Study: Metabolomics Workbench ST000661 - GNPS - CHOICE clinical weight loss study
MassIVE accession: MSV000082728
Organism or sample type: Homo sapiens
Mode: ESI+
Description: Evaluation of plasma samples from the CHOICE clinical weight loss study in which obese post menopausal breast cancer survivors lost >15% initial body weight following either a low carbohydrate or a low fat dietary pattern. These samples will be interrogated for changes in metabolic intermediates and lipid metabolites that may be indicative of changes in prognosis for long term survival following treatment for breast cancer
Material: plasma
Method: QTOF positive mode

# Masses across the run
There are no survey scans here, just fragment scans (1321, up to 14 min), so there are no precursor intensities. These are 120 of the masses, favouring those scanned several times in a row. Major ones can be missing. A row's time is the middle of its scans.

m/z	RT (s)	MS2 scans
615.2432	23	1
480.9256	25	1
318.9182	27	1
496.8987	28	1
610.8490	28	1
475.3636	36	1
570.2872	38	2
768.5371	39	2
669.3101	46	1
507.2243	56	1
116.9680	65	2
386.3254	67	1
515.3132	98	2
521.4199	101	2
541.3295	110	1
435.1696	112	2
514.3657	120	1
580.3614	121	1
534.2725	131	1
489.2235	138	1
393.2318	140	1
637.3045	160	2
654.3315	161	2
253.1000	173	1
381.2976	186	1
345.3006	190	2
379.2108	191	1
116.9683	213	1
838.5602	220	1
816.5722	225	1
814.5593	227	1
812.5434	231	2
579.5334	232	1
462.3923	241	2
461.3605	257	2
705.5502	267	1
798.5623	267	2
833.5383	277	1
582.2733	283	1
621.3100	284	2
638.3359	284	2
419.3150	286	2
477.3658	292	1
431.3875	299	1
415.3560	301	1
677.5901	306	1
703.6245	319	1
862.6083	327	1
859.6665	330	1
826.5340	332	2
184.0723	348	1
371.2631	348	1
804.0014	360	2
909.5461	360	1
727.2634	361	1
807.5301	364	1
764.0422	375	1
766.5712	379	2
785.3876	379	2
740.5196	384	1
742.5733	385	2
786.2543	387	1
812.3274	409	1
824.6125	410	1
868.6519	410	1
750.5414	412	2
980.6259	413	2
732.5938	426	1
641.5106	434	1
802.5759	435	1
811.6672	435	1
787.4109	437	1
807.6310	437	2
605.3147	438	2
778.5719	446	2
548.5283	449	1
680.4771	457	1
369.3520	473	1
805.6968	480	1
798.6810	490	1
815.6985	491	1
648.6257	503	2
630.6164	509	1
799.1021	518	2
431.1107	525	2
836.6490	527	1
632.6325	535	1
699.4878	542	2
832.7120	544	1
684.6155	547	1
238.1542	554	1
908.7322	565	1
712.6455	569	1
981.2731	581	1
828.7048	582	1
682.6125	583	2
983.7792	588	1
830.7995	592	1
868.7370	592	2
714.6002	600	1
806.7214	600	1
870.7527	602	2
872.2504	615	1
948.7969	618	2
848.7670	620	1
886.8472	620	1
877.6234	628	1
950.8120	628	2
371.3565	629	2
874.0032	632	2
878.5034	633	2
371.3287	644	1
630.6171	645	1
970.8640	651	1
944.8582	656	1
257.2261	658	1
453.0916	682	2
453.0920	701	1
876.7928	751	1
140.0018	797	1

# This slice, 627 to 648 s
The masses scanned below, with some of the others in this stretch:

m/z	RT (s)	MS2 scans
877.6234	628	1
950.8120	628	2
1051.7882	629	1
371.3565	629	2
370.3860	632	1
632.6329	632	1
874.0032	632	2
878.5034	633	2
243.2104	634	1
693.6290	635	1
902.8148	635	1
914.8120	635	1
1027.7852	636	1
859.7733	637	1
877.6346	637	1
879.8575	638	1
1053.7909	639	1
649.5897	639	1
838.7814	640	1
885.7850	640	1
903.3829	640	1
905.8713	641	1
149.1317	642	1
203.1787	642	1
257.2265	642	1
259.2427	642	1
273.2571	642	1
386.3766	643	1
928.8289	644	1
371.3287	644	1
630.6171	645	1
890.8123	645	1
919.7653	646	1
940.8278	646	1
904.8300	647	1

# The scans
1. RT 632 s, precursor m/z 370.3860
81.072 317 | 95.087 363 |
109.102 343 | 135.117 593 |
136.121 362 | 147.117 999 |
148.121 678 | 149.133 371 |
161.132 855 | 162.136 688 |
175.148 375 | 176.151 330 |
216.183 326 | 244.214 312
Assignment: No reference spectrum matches. No confident formula. Small ions: 161.132 C12H17+, 149.133 C11H17+, 147.117 C11H15+, 135.117 C10H15+, 109.102 C8H13+.

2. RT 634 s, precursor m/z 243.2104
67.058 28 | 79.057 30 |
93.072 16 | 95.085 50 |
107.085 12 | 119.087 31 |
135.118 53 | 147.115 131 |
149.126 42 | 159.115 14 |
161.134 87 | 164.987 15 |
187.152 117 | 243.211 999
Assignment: Composition C18H27+; not identified further. A better scan would help confirm this.

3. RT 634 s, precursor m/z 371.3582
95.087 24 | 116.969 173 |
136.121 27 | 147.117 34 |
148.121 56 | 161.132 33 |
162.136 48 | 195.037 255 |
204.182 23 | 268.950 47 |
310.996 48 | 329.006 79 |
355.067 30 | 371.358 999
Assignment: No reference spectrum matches. No confident formula. Small ions: 147.117 C11H15+.

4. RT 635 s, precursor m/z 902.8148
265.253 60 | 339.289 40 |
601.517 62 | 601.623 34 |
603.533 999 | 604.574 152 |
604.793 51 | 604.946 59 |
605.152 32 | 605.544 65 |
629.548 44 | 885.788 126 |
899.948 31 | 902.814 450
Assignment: Level 3: TG 54:3 | C57H104O6 | [M+NH4]+.
Peak formulas, by exact mass: 902.814 = precursor | 885.788 = C57H105O6+ (loss of NH3) | 629.548 = C41H73O4+ | 603.533 = C39H71O4+ | 601.517 = C39H69O4+ | 265.253 = C18H33O+

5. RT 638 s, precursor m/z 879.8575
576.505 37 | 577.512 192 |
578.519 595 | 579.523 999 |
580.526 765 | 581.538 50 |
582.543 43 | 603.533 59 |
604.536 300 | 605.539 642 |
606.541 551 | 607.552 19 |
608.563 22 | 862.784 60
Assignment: Best ion formula, uncertain: C56H112NO5+. What was isolated is the M+1 isotope of that ion.

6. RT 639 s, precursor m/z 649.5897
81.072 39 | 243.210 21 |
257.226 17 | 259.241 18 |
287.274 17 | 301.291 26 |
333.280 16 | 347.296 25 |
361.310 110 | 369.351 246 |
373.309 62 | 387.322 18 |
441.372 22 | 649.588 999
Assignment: A weak lead: CE 18:2, C45H76O2, [M+H]+. Estimated probability 0.56.
Peak formulas, by exact mass: 649.588 = precursor | 441.372 = C30H49O2+ | 373.309 = C25H41O2+ | 369.351 = C27H45+ | 361.310 = C24H41O2+ | 347.296 = C23H39O2+ | 333.280 = C22H37O2+ | 301.291 = C22H37+ | 287.274 = C21H35+ | 259.241 = C19H31+ | 257.226 = C19H29+ | 243.210 = C18H27+

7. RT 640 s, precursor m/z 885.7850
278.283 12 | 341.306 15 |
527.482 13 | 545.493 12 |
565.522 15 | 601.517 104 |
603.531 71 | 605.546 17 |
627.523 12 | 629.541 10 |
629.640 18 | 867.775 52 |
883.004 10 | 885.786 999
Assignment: Appears at about the same time as scan 4, and together they fit one molecule, C57H104O6, as [M+NH4]+ there and [M+H]+ here. That would make the ion C57H105O6+.

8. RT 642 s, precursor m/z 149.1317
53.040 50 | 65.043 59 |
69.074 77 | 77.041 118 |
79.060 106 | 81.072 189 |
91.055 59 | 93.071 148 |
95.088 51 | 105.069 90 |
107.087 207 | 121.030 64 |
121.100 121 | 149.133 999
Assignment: Composition C11H17+; not identified further.

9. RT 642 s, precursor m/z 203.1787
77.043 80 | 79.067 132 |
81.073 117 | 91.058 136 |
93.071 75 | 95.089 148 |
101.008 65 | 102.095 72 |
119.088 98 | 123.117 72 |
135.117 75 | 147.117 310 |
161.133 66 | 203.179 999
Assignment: Composition C15H23+; not identified further. A better scan would help confirm this.

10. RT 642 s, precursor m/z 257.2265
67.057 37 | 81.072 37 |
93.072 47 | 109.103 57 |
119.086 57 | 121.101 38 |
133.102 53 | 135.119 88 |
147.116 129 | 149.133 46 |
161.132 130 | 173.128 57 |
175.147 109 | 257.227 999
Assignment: Composition C19H29+; not identified further. Estimated probability 1.00. Likely class: Steroids and steroid derivatives.
Peak formulas, by exact mass: 257.227 = precursor | 175.147 = C13H19+ (loss of C6H10) | 149.133 = C11H17+ | 147.116 = C11H15+ | 133.102 = C10H13+ | 121.101 = C9H13+ | 119.086 = C9H11+
Possible structures (probability): Androstane-3,17-diol, CC12CCC3C(CCC4CC(O)CCC43C)C1CCC2O as [M+H-2H2O]+ 17% | CC12CCCC1C1CC=C3CC(O)CCC3(C)C1CC2 as [M+H-H2O]+ 9% | CC12CCCC=C1CCC1C2CCC2(C)C(O)CCC12 as [M+H-H2O]+ 9% | other 65%

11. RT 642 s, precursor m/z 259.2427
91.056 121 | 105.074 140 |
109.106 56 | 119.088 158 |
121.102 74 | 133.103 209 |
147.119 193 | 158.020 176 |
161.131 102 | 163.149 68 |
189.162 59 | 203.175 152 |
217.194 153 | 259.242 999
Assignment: Best ion formula, uncertain: C19H31+. A better scan would help confirm this.

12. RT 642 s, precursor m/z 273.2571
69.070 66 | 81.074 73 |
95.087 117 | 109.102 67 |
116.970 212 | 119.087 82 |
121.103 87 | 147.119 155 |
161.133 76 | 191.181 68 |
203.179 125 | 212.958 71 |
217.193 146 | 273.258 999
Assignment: Best ion formula, uncertain: C20H33+.

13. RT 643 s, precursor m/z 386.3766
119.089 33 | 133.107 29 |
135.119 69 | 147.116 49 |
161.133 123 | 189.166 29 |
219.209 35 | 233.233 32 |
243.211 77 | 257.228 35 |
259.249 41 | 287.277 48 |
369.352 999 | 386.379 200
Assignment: Best ion formula, uncertain: C27H48N+. A better scan would help confirm this. Estimated probability 0.81.
Peak formulas, by exact mass: 386.379 = precursor | 369.352 = C27H45+ (loss of NH3) | 243.211 = C18H27+ | 161.133 = C12H17+

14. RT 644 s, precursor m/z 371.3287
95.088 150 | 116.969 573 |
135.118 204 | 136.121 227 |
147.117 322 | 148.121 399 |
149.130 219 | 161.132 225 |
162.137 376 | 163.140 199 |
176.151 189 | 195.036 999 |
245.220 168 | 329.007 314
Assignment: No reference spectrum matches. No confident formula. Small ions: 161.132 C12H17+, 147.117 C11H15+, 135.118 C10H15+.

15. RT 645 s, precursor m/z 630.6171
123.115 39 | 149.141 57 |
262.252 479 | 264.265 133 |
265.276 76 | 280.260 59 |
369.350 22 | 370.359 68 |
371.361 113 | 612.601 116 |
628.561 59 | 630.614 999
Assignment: Best ion formula, uncertain: C42H80NO2+. Estimated probability 0.88.
Peak formulas, by exact mass: 630.614 = precursor | 370.359 = C27H46+• | 262.252 = C18H32N+

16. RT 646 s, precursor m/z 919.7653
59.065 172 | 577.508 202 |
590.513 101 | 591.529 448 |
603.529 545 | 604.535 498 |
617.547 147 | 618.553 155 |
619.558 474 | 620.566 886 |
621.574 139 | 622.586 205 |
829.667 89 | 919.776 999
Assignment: Best ion formula, uncertain: C58H104NaO6+. This ion alone may not settle the call.

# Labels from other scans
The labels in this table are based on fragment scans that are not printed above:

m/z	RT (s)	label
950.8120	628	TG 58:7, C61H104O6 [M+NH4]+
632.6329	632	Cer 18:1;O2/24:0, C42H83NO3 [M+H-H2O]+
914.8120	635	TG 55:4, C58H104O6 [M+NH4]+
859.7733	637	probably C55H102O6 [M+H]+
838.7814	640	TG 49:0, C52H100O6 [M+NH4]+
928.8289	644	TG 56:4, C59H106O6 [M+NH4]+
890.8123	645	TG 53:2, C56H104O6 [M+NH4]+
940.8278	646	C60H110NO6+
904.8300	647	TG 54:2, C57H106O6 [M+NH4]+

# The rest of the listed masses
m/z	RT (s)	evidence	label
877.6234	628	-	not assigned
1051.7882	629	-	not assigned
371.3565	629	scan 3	not assigned
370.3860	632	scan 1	not assigned
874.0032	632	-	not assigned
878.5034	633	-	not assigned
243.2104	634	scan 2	probably C18H27+
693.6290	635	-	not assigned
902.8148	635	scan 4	TG 54:3, C57H104O6 [M+NH4]+
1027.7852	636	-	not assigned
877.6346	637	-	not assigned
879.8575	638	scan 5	perhaps an isotope peak of C56H112NO5+
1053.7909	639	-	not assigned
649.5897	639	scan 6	tentatively CE 18:2, C45H76O2 [M+H]+
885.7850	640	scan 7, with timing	probably [M+H]+ of the molecule that gives 902.8148 (TG 54:3)
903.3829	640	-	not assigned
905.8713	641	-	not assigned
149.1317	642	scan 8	probably C11H17+
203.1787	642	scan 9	probably C15H23+
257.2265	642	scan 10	C19H29+
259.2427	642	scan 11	tentatively C19H31+
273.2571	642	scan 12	tentatively C20H33+
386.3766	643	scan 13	tentatively C27H48N+
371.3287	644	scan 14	not assigned
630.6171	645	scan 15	tentatively C42H80NO2+
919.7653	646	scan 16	tentatively C58H104NaO6+

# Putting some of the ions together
- At 635 s, 2 masses probably come from one molecule, TG 54:3 (C57H104O6): 902.8148 [M+NH4]+ and 885.7850 [M+H]+.